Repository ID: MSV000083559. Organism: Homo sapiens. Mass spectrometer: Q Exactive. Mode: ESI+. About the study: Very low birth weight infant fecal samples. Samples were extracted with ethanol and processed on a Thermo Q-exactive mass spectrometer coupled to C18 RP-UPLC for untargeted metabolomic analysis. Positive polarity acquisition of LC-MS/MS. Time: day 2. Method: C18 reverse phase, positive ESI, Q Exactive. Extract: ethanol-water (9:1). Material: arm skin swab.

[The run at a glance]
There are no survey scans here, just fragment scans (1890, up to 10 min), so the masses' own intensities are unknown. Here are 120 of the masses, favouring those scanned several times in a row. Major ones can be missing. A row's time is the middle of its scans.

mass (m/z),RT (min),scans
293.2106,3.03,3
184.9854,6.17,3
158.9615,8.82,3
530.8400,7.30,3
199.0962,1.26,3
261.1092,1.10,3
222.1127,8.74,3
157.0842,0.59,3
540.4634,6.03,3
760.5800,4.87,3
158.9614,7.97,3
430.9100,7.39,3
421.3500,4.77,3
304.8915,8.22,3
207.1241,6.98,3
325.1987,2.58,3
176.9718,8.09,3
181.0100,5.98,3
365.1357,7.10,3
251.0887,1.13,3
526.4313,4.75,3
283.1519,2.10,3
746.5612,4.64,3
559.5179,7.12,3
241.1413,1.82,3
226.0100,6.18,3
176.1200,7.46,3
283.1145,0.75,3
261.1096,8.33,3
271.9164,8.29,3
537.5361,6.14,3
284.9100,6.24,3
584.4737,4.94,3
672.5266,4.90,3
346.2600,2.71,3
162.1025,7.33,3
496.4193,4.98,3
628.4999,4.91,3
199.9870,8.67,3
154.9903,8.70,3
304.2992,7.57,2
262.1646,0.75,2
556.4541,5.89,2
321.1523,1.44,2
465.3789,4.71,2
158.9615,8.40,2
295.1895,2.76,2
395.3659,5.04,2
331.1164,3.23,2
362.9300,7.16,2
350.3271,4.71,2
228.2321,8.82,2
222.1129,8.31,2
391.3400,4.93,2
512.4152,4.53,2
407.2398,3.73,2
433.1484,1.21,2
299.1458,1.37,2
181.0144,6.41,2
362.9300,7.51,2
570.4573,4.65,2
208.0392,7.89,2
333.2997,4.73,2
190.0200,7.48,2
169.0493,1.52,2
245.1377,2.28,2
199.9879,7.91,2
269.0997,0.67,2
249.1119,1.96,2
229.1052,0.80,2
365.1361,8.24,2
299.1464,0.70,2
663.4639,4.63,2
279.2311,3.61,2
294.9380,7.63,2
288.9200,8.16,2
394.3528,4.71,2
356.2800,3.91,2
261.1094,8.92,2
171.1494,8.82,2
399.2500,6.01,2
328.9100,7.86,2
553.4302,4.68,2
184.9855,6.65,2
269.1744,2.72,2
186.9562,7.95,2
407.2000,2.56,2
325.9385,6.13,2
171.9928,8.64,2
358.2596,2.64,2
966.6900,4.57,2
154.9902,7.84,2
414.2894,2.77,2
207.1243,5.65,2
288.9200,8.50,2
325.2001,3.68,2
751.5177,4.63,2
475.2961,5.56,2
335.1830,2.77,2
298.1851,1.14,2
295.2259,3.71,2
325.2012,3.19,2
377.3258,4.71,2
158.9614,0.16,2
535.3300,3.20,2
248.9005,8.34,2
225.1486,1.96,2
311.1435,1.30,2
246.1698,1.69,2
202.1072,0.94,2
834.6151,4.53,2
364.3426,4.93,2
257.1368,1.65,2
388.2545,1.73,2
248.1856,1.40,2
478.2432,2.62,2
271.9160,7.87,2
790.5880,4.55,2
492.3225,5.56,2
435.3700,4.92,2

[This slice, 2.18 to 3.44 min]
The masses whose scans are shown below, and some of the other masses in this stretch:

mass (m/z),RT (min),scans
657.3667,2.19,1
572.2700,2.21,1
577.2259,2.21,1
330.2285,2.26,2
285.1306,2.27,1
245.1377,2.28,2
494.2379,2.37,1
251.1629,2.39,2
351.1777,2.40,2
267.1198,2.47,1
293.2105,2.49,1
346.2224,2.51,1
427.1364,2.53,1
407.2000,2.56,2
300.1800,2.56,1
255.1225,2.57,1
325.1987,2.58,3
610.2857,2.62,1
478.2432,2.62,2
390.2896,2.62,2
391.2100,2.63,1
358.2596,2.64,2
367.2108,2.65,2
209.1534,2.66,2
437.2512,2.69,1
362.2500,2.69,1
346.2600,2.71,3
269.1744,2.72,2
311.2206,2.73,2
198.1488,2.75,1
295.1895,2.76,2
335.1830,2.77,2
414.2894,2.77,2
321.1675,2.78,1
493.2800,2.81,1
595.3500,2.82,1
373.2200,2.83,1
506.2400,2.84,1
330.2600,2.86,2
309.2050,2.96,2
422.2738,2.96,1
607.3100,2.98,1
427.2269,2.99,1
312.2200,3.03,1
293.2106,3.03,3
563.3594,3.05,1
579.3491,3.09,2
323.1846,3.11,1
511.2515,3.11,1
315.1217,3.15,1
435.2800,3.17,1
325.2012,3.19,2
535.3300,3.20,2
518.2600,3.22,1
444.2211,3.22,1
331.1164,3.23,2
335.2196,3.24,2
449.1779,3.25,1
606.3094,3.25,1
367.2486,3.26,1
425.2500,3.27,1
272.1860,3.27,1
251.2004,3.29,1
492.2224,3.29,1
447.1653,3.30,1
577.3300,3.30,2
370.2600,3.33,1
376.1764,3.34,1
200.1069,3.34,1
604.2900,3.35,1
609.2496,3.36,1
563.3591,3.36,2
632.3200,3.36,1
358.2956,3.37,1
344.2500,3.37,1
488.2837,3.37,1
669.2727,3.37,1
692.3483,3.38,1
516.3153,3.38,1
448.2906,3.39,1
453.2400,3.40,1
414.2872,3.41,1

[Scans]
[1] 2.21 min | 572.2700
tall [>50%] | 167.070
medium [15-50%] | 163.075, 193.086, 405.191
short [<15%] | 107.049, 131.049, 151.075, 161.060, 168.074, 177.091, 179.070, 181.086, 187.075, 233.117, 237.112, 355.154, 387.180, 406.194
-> [M+NH4]+ of C27H38O12; a weak lead is Ssioriside, COc1cc(CC(CO)C(COC2OCC(O)C(O)C2O)Cc2cc(OC)c(O)c(OC)c2)cc(OC)c1O or something close to it. Confidence 0.69.
Annotated peaks: m/z 161.060 C10H9O2+; m/z 163.075 C10H11O2+; m/z 167.070 C9H11O3+; m/z 179.070 C10H11O3+; m/z 181.086 C10H13O3+; m/z 193.086 C11H13O3+; m/z 233.117 C14H17O3+; m/z 405.191 C22H29O7+

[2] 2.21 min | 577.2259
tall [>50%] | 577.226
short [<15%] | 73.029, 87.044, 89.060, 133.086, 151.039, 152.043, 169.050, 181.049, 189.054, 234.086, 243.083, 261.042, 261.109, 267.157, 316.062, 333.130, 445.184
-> Elutes with scan 1, and the two masses fit one molecule, C27H38O12, as [M+NH4]+ there and [M+Na]+ here. So this ion is probably C27H38NaO12+.
Annotated peaks: m/z 73.029 C3H5O2+; m/z 87.044 C4H7O2+; m/z 89.060 C4H9O2+; m/z 133.086 C6H13O3+; m/z 151.039 C8H7O3+; m/z 169.050 C8H9O4+; m/z 181.049 C9H9O4+; m/z 189.054 C11H9O3+; m/z 234.086 C11H15NaO4+•; m/z 243.083 C9H16NaO6+; m/z 261.109 C13H18NaO4+; m/z 267.157 C13H24NaO4+; m/z 333.130 C16H22NaO6+; m/z 445.184 C22H30NaO8+; m/z 577.226 C27H38NaO12+ precursor
Possible structures for C27H38O12 [M+Na]+ (probability): Ssioriside, COc1cc(CC(CO)C(COC2OCC(O)C(O)C2O)Cc2cc(OC)c(O)c(OC)c2)cc(OC)c1O 33%; other 67%

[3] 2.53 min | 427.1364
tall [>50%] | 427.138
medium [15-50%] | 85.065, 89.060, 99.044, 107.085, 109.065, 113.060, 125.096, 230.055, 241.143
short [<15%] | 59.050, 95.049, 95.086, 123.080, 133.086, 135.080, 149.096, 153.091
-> Ion C21H24NaO8+, likely [M+Na]+ of C21H24O8; structure open. This scan alone may not settle the call. Confidence 0.91.
Annotated peaks: m/z 59.050 C3H7O+; m/z 85.065 C5H9O+; m/z 89.060 C4H9O2+; m/z 95.049 C6H7O+; m/z 95.086 C7H11+; m/z 99.044 C5H7O2+; m/z 107.085 C8H11+; m/z 109.065 C7H9O+; m/z 113.060 C6H9O2+; m/z 123.080 C8H11O+; m/z 125.096 C8H13O+; m/z 133.086 C6H13O3+; m/z 135.080 C9H11O+; m/z 149.096 C10H13O+; m/z 153.091 C9H13O2+; m/z 230.055 C11H11NaO4+•; m/z 241.143 C13H21O4+; m/z 427.138 C21H24NaO8+ precursor

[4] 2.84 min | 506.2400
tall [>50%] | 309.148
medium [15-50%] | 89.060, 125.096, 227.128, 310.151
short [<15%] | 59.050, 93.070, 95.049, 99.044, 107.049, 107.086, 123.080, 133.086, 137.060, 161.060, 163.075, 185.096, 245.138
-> Ion C26H36NO9+, likely [M+NH4]+ of C26H32O9; structure open. Confidence 0.92.
Annotated peaks: m/z 59.050 C3H7O+; m/z 89.060 C4H9O2+; m/z 93.070 C7H9+; m/z 95.049 C6H7O+; m/z 99.044 C5H7O2+; m/z 107.049 C7H7O+; m/z 107.086 C8H11+; m/z 123.080 C8H11O+; m/z 125.096 C8H13O+; m/z 133.086 C6H13O3+; m/z 137.060 C8H9O2+; m/z 161.060 C10H9O2+; m/z 163.075 C10H11O2+; m/z 185.096 C13H13O+; m/z 227.128 C12H19O4+; m/z 245.138 C12H21O5+; m/z 309.148 C20H21O3+

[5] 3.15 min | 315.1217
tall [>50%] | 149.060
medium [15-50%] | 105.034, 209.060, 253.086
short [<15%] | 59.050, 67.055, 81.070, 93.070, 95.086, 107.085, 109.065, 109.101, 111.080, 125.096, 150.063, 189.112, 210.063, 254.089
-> The ion is C18H19O5+. Possibly formed in the source. Confidence 0.93.
Annotated peaks: m/z 59.050 C3H7O+; m/z 93.070 C7H9+; m/z 105.034 C7H5O+; m/z 149.060 C9H9O2+; m/z 209.060 C14H9O2+; m/z 253.086 C16H13O3+

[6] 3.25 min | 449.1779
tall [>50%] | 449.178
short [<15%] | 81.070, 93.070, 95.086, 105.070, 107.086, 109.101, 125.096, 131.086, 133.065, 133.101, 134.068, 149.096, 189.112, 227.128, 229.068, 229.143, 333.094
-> Ion C21H30NaO9+, likely [M+Na]+ of C21H30O9; structure open. Another ion of the same compound would help confirm this. Confidence 0.75.
Annotated peaks: m/z 81.070 C6H9+; m/z 93.070 C7H9+; m/z 95.086 C7H11+; m/z 105.070 C8H9+; m/z 107.086 C8H11+; m/z 109.101 C8H13+; m/z 125.096 C8H13O+; m/z 131.086 C10H11+; m/z 133.065 C9H9O+; m/z 133.101 C10H13+; m/z 149.096 C10H13O+; m/z 189.112 C9H17O4+; m/z 227.128 C12H19O4+; m/z 229.068 C8H14NaO6+; m/z 229.143 C12H21O4+; m/z 333.094 C15H18NaO7+; m/z 449.178 C21H30NaO9+ precursor

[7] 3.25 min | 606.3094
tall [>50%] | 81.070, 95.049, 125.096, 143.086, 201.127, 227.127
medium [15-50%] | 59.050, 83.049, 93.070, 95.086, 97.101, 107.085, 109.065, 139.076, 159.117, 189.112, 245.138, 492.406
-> By mass alone: 159.117 C12H15+, 143.086 C11H11+, 107.085 C8H11+, 97.101 C7H13+, 95.086 C7H11+, 93.070 C7H9+, 83.049 C5H7O+, 81.070 C6H9+, 59.050 C3H7O+. Tentative formulas, best first: C28H48NO13+ 0.15.

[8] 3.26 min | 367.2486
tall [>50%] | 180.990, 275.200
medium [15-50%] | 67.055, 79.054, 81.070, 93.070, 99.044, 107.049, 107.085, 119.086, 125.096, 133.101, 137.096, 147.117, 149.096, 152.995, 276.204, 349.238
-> Tentatively the lipid MG 18:4;O (C21H34O5, [M+H]+). Confidence 0.68.
Annotated peaks: m/z 67.055 C5H7+; m/z 79.054 C6H7+; m/z 81.070 C6H9+; m/z 93.070 C7H9+; m/z 99.044 C5H7O2+; m/z 107.049 C7H7O+; m/z 107.085 C8H11+; m/z 119.086 C9H11+; m/z 125.096 C8H13O+; m/z 133.101 C10H13+; m/z 137.096 C9H13O+; m/z 147.117 C11H15+; m/z 149.096 C10H13O+; m/z 275.200 C18H27O2+; m/z 349.238 C21H33O4+

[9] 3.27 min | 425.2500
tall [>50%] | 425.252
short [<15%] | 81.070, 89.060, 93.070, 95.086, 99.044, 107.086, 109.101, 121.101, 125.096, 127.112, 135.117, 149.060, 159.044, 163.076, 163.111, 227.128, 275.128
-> Best ion formula, uncertain: C23H37O7+. This scan alone may not settle the call. Confidence 0.67.
Annotated peaks: m/z 81.070 C6H9+; m/z 89.060 C4H9O2+; m/z 93.070 C7H9+; m/z 95.086 C7H11+; m/z 99.044 C5H7O2+; m/z 107.086 C8H11+; m/z 109.101 C8H13+; m/z 121.101 C9H13+; m/z 125.096 C8H13O+; m/z 127.112 C8H15O+; m/z 135.117 C10H15+; m/z 149.060 C9H9O2+; m/z 159.044 C10H7O2+; m/z 163.076 C10H11O2+; m/z 163.111 C11H15O+; m/z 227.128 C12H19O4+; m/z 425.252 C23H37O7+ precursor

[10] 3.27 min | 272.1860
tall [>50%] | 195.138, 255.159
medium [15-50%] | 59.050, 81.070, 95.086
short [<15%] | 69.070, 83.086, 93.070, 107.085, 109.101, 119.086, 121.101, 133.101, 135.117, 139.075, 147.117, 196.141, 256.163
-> The ion is C14H26NO4+. This scan alone may not settle the call. Confidence 0.97.
Annotated peaks: m/z 59.050 C3H7O+; m/z 69.070 C5H9+; m/z 81.070 C6H9+; m/z 83.086 C6H11+; m/z 93.070 C7H9+; m/z 95.086 C7H11+; m/z 107.085 C8H11+; m/z 109.101 C8H13+; m/z 119.086 C9H11+; m/z 121.101 C9H13+; m/z 133.101 C10H13+; m/z 135.117 C10H15+; m/z 139.075 C8H11O2+; m/z 147.117 C11H15+; m/z 195.138 C12H19O2+; m/z 255.159 C14H23O4+

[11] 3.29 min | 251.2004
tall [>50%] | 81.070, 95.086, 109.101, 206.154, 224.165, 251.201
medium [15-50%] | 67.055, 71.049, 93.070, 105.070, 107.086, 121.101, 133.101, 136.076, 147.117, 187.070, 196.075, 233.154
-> The ion is C16H27O2+. Confidence 1.00.
Annotated peaks: m/z 67.055 C5H7+; m/z 71.049 C4H7O+; m/z 81.070 C6H9+; m/z 93.070 C7H9+; m/z 95.086 C7H11+; m/z 105.070 C8H9+; m/z 107.086 C8H11+; m/z 109.101 C8H13+; m/z 121.101 C9H13+; m/z 133.101 C10H13+; m/z 147.117 C11H15+; m/z 251.201 C16H27O2+ precursor
Possible structures for C16H26O2 [M+H]+ (probability): CC(=O)OC(C)C=CC1C(C)=CCC(C)C1(C)C 8%; Sclareolide, CC1(C)CCCC2(C)C1CCC1(C)OC(=O)CC12 5%; other 87%

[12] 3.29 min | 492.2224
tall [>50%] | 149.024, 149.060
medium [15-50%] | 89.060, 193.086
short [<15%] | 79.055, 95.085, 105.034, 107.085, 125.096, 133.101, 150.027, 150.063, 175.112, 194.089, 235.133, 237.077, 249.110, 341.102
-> Ion C25H34NO9+, likely [M+NH4]+ of C25H30O9; structure open. Confidence 0.81.
Annotated peaks: m/z 89.060 C4H9O2+; m/z 105.034 C7H5O+; m/z 133.101 C10H13+; m/z 149.024 C8H5O3+; m/z 149.060 C9H9O2+; m/z 175.112 C12H15O+; m/z 193.086 C11H13O3+; m/z 237.077 C12H13O5+

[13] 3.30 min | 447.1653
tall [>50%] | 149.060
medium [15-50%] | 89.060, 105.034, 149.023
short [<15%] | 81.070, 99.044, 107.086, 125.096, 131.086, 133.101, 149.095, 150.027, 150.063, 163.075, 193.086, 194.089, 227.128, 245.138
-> Best ion formula, uncertain: C23H27O9+. Confidence 0.60.
Annotated peaks: m/z 89.060 C4H9O2+; m/z 105.034 C7H5O+; m/z 149.023 C8H5O3+; m/z 149.060 C9H9O2+; m/z 193.086 C11H13O3+

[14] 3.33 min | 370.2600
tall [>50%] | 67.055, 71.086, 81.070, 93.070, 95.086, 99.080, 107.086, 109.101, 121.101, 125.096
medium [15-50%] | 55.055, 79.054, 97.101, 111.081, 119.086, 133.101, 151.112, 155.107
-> Level 4: C20H32O5 | [M+NH4]+.
Annotated peaks: m/z 55.055 C4H7+; m/z 67.055 C5H7+; m/z 71.086 C5H11+; m/z 79.054 C6H7+; m/z 81.070 C6H9+; m/z 93.070 C7H9+; m/z 95.086 C7H11+; m/z 97.101 C7H13+; m/z 99.080 C6H11O+; m/z 107.086 C8H11+; m/z 109.101 C8H13+; m/z 111.081 C7H11O+; m/z 119.086 C9H11+; m/z 121.101 C9H13+; m/z 125.096 C8H13O+; m/z 133.101 C10H13+; m/z 151.112 C10H15O+; m/z 155.107 C9H15O2+

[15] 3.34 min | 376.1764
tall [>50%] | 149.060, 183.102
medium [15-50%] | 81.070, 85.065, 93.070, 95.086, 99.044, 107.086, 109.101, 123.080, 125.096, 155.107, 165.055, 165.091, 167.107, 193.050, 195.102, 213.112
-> [M+NH4]+ of C20H22O6; a weak lead is Triethylene glycol dibenzoate, O=C(OCCOCCOCCOC(=O)c1ccccc1)c1ccccc1 or something close to it. Confidence 0.68.
Annotated peaks: m/z 81.070 C6H9+; m/z 85.065 C5H9O+; m/z 93.070 C7H9+; m/z 95.086 C7H11+; m/z 99.044 C5H7O2+; m/z 107.086 C8H11+; m/z 109.101 C8H13+; m/z 123.080 C8H11O+; m/z 125.096 C8H13O+; m/z 149.060 C9H9O2+; m/z 155.107 C9H15O2+; m/z 165.055 C9H9O3+; m/z 165.091 C10H13O2+; m/z 167.107 C10H15O2+; m/z 183.102 C10H15O3+; m/z 193.050 C10H9O4+; m/z 195.102 C11H15O3+; m/z 213.112 C11H17O4+
Possible structures for C20H22O6 [M+NH4]+ (probability): Triethylene glycol dibenzoate, O=C(OCCOCCOCCOC(=O)c1ccccc1)c1ccccc1 25%; other 75%

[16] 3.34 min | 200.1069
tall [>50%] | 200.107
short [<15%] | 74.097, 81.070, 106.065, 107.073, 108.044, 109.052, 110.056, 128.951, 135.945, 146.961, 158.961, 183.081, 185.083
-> Ion C13H14NO+, likely [M+H]+ of C13H13NO; structure open. Confidence 1.00. Class: Benzene and substituted derivatives.
Annotated peaks: m/z 106.065 C7H8N+; m/z 107.073 C7H9N+•; m/z 108.044 C6H6NO+; m/z 109.052 C6H7NO+•; m/z 183.081 C13H11O+; m/z 200.107 C13H14NO+ precursor
Possible structures for C13H13NO [M+H]+ (probability): p-(p-Toluidino)phenol, Cc1ccc(Nc2ccc(O)cc2)cc1 16%; 4-(2-methylanilino)phenol, Cc1ccccc1Nc1ccc(O)cc1 3%; other 81%

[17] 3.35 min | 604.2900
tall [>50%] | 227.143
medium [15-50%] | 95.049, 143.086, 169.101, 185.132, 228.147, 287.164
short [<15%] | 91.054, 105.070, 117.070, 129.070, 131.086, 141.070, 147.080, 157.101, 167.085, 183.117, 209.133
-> By mass alone: 169.101 C13H13+, 157.101 C12H13+, 143.086 C11H11+, 141.070 C11H9+, 131.086 C10H11+, 129.070 C10H9+, 117.070 C9H9+, 105.070 C8H9+, 91.054 C7H7+. Tentative formulas, best first: C35H42NO8+ 0.17.

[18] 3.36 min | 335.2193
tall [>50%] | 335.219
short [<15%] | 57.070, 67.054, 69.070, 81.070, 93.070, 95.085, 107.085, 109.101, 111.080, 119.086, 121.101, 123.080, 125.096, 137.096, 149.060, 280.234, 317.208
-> Best ion formula, uncertain: C18H32NaO4+. Confidence 0.78.
Annotated peaks: m/z 57.070 C4H9+; m/z 67.054 C5H7+; m/z 69.070 C5H9+; m/z 81.070 C6H9+; m/z 93.070 C7H9+; m/z 95.085 C7H11+; m/z 107.085 C8H11+; m/z 109.101 C8H13+; m/z 111.080 C7H11O+; m/z 119.086 C9H11+; m/z 121.101 C9H13+; m/z 123.080 C8H11O+; m/z 125.096 C8H13O+; m/z 137.096 C9H13O+; m/z 149.060 C9H9O2+; m/z 317.208 C18H30NaO3+; m/z 335.219 C18H32NaO4+ precursor

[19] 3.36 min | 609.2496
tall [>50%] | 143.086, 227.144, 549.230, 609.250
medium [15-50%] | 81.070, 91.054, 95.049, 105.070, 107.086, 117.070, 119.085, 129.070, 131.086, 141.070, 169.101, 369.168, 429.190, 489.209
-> Ion C28H42NaO13+, likely [M+Na]+ of C28H42O13; structure open. Confidence 0.84.
Annotated peaks: m/z 81.070 C6H9+; m/z 91.054 C7H7+; m/z 95.049 C6H7O+; m/z 105.070 C8H9+; m/z 107.086 C8H11+; m/z 117.070 C9H9+; m/z 119.085 C9H11+; m/z 129.070 C10H9+; m/z 131.086 C10H11+; m/z 141.070 C11H9+; m/z 143.086 C11H11+; m/z 169.101 C13H13+; m/z 227.144 C16H19O+; m/z 369.168 C20H26NaO5+; m/z 429.190 C22H30NaO7+; m/z 549.230 C26H38NaO11+; m/z 609.250 C28H42NaO13+ precursor

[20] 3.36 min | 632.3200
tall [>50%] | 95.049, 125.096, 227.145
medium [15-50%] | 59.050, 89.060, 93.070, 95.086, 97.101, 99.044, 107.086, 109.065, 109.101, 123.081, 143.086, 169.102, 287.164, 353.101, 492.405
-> By mass alone: 169.102 C13H13+, 143.086 C11H11+, 109.101 C8H13+, 107.086 C8H11+, 97.101 C7H13+, 95.086 C7H11+, 93.070 C7H9+, 89.060 C4H9O2+, 59.050 C3H7O+. Possible markers: 89.060 (polyethylene glycol unit).

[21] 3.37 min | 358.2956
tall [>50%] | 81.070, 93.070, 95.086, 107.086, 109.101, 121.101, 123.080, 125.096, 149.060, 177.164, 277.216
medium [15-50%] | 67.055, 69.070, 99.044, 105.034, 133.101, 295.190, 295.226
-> Best ion formula, uncertain: C20H40NO4+. Confidence 0.59.
Annotated peaks: m/z 67.055 C5H7+; m/z 69.070 C5H9+; m/z 81.070 C6H9+; m/z 93.070 C7H9+; m/z 95.086 C7H11+; m/z 99.044 C5H7O2+; m/z 105.034 C7H5O+; m/z 107.086 C8H11+; m/z 109.101 C8H13+; m/z 121.101 C9H13+; m/z 123.080 C8H11O+; m/z 125.096 C8H13O+; m/z 133.101 C10H13+; m/z 149.060 C9H9O2+; m/z 177.164 C13H21+; m/z 277.216 C18H29O2+; m/z 295.226 C18H31O3+

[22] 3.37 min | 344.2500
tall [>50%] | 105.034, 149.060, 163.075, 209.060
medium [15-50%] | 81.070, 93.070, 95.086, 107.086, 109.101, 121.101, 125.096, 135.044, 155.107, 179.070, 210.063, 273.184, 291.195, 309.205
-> By mass alone: 121.101 C9H13+, 109.101 C8H13+, 107.086 C8H11+, 95.086 C7H11+, 93.070 C7H9+, 81.070 C6H9+.

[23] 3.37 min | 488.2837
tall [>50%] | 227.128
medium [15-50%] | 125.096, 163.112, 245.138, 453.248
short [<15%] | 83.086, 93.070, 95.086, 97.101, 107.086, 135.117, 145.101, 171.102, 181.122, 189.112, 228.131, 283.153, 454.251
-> Best ion formula, uncertain: C24H42NO9+. Another ion of the same compound would help confirm this. Confidence 0.72.
Annotated peaks: m/z 93.070 C7H9+; m/z 95.086 C7H11+; m/z 97.101 C7H13+; m/z 107.086 C8H11+; m/z 125.096 C8H13O+; m/z 135.117 C10H15+; m/z 145.101 C11H13+; m/z 163.112 C11H15O+; m/z 171.102 C9H15O3+; m/z 181.122 C11H17O2+; m/z 189.112 C9H17O4+; m/z 227.128 C12H19O4+; m/z 245.138 C12H21O5+; m/z 283.153 C15H23O5+; m/z 453.248 C24H37O8+

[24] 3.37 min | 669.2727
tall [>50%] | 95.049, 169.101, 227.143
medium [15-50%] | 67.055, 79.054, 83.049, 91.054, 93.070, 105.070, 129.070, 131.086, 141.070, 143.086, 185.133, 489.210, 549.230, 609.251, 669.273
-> Ion C30H46NaO15+, likely [M+Na]+ of C30H46O15; structure open. Another ion of the same compound would help confirm this. Confidence 0.82.
Annotated peaks: m/z 67.055 C5H7+; m/z 79.054 C6H7+; m/z 83.049 C5H7O+; m/z 91.054 C7H7+; m/z 93.070 C7H9+; m/z 95.049 C6H7O+; m/z 105.070 C8H9+; m/z 129.070 C10H9+; m/z 131.086 C10H11+; m/z 141.070 C11H9+; m/z 143.086 C11H11+; m/z 169.101 C13H13+; m/z 185.133 C14H17+; m/z 227.143 C16H19O+; m/z 489.210 C24H34NaO9+; m/z 609.251 C28H42NaO13+; m/z 669.273 C30H46NaO15+ precursor

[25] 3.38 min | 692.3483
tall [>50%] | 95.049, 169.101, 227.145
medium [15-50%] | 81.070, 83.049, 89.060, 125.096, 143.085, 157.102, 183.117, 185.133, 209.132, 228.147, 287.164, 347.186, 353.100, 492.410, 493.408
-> By mass alone: 169.101 C13H13+, 157.102 C12H13+, 143.085 C11H11+, 89.060 C4H9O2+, 81.070 C6H9+. Possible markers: 89.060 (polyethylene glycol unit).

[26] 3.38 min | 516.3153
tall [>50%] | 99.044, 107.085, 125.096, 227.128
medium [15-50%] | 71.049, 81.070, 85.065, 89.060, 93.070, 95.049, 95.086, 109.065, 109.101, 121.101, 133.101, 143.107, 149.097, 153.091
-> Best ion formula, uncertain: C26H46NO9+. Confidence 0.51.
Annotated peaks: m/z 71.049 C4H7O+; m/z 81.070 C6H9+; m/z 85.065 C5H9O+; m/z 89.060 C4H9O2+; m/z 93.070 C7H9+; m/z 95.049 C6H7O+; m/z 95.086 C7H11+; m/z 99.044 C5H7O2+; m/z 107.085 C8H11+; m/z 109.065 C7H9O+; m/z 109.101 C8H13+; m/z 121.101 C9H13+; m/z 125.096 C8H13O+; m/z 133.101 C10H13+; m/z 143.107 C8H15O2+; m/z 149.097 C10H13O+; m/z 153.091 C9H13O2+; m/z 227.128 C12H19O4+
Possible structures for C26H42O9 [M+NH4]+ (probability): Pseudomonic acid D, CC(=CC(=O)OCCCCC=CCCC(=O)O)CC1OCC(CC2OC2C(C)C(C)O)C(O)C1O 43%; other 57%

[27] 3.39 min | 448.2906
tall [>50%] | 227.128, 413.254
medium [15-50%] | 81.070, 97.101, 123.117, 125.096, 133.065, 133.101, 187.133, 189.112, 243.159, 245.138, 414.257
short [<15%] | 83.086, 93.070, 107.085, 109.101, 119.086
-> Best ion formula, uncertain: C22H42NO8+.
Annotated peaks: m/z 81.070 C6H9+; m/z 83.086 C6H11+; m/z 93.070 C7H9+; m/z 97.101 C7H13+; m/z 107.085 C8H11+; m/z 109.101 C8H13+; m/z 119.086 C9H11+; m/z 123.117 C9H15+; m/z 125.096 C8H13O+; m/z 133.065 C9H9O+; m/z 133.101 C10H13+; m/z 187.133 C10H19O3+; m/z 189.112 C9H17O4+; m/z 227.128 C12H19O4+; m/z 243.159 C13H23O4+; m/z 245.138 C12H21O5+; m/z 413.254 C22H37O7+

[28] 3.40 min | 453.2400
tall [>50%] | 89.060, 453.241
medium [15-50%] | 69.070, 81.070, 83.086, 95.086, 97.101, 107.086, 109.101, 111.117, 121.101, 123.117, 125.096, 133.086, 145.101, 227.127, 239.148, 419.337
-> Best ion formula, uncertain: C26H38KO4+. Another ion of the same compound would help confirm this. Confidence 0.69.
Annotated peaks: m/z 69.070 C5H9+; m/z 81.070 C6H9+; m/z 83.086 C6H11+; m/z 95.086 C7H11+; m/z 97.101 C7H13+; m/z 107.086 C8H11+; m/z 109.101 C8H13+; m/z 111.117 C8H15+; m/z 121.101 C9H13+; m/z 123.117 C9H15+; m/z 125.096 C8H13O+; m/z 145.101 C11H13+; m/z 227.127 C12H19O4+; m/z 453.241 C26H38KO4+ precursor

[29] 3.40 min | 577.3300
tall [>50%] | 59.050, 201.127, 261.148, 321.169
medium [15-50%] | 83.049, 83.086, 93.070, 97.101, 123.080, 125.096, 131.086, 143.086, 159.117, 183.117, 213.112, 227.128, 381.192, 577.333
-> By mass alone: 159.117 C12H15+, 143.086 C11H11+, 131.086 C10H11+, 97.101 C7H13+, 93.070 C7H9+, 83.086 C6H11+, 59.050 C3H7O+. Tentative formulas, best first: C32H50O7P+ 0.17.

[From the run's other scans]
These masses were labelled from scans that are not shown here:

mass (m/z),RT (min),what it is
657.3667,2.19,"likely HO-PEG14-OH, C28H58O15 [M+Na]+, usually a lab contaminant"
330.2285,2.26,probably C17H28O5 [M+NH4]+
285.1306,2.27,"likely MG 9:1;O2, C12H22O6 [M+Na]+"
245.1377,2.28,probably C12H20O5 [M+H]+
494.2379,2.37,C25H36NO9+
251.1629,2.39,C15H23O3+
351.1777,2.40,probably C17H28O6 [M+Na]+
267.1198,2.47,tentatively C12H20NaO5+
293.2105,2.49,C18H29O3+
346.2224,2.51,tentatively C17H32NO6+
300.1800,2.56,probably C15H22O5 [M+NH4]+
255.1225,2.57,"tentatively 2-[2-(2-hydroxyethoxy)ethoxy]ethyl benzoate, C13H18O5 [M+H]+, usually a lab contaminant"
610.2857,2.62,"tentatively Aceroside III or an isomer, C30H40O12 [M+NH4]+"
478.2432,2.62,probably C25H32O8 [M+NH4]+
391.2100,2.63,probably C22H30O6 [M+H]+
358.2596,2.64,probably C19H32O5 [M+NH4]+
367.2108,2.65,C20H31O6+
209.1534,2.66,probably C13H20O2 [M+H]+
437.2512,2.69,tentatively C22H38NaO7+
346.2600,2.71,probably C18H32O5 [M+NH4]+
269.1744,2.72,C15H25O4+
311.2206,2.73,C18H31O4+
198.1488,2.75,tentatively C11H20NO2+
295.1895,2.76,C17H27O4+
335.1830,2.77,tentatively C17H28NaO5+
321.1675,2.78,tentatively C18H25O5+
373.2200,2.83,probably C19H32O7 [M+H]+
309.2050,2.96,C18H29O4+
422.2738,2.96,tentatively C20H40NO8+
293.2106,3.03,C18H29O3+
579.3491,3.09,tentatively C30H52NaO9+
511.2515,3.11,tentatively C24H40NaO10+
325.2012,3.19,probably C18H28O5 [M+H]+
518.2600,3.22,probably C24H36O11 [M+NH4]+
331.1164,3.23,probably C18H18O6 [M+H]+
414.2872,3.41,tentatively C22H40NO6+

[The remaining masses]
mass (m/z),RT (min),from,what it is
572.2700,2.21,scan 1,"tentatively Ssioriside or an isomer, C27H38O12 [M+NH4]+"
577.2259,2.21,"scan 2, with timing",probably [M+Na]+ of the molecule that gives 572.2700 (tentatively Ssioriside or an isomer)
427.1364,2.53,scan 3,probably C21H24O8 [M+Na]+
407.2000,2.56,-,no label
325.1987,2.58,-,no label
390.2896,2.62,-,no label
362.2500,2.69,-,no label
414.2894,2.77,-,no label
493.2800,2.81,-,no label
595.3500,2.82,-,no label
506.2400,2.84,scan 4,probably C26H32O9 [M+NH4]+
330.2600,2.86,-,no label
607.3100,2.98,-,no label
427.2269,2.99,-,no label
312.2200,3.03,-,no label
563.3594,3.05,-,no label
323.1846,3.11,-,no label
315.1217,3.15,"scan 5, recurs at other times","C18H19O5+ (perhaps background, or a peak's tail)"
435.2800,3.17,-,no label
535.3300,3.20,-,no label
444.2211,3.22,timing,probably [M+NH4]+ of the molecule that gives 449.1779 (C21H30O9)
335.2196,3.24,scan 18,tentatively C18H32NaO4+
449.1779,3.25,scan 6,probably C21H30O9 [M+Na]+
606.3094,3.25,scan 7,no label
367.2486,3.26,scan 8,"tentatively MG 18:4;O, C21H34O5 [M+H]+"
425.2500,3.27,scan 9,tentatively C23H37O7+
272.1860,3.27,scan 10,probably C14H26NO4+
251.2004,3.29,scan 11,C16H27O2+
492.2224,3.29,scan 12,probably C25H30O9 [M+NH4]+
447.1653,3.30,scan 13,tentatively C23H27O9+
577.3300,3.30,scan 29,no label
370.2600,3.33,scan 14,probably C20H32O5 [M+NH4]+
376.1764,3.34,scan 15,"tentatively Triethylene glycol dibenzoate or an isomer, C20H22O6 [M+NH4]+, usually a lab contaminant"
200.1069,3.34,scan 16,probably C13H13NO [M+H]+
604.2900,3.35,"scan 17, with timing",probably [M+NH4]+ of the molecule that gives 609.2496 (C28H42O13)
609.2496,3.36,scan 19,probably C28H42O13 [M+Na]+
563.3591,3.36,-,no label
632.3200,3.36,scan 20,no label
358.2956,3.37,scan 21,tentatively C20H40NO4+
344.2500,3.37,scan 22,no label
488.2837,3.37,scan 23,tentatively C24H42NO9+
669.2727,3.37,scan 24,probably C30H46O15 [M+Na]+
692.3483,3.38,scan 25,no label
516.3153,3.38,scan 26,tentatively C26H46NO9+
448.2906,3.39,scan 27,tentatively C22H42NO8+
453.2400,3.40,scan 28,tentatively C26H38KO4+

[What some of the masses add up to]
- At 2.21 min, 2 masses probably come from one molecule, tentatively Ssioriside or an isomer (C27H38O12): 572.2700 [M+NH4]+ and 577.2259 [M+Na]+.
- At 3.25 min, 2 masses probably come from one molecule, C21H30O9: 449.1779 [M+Na]+ and 444.2211 [M+NH4]+.
- At 3.36 min, 2 masses probably come from one molecule, C28H42O13: 609.2496 [M+Na]+ and 604.2900 [M+NH4]+.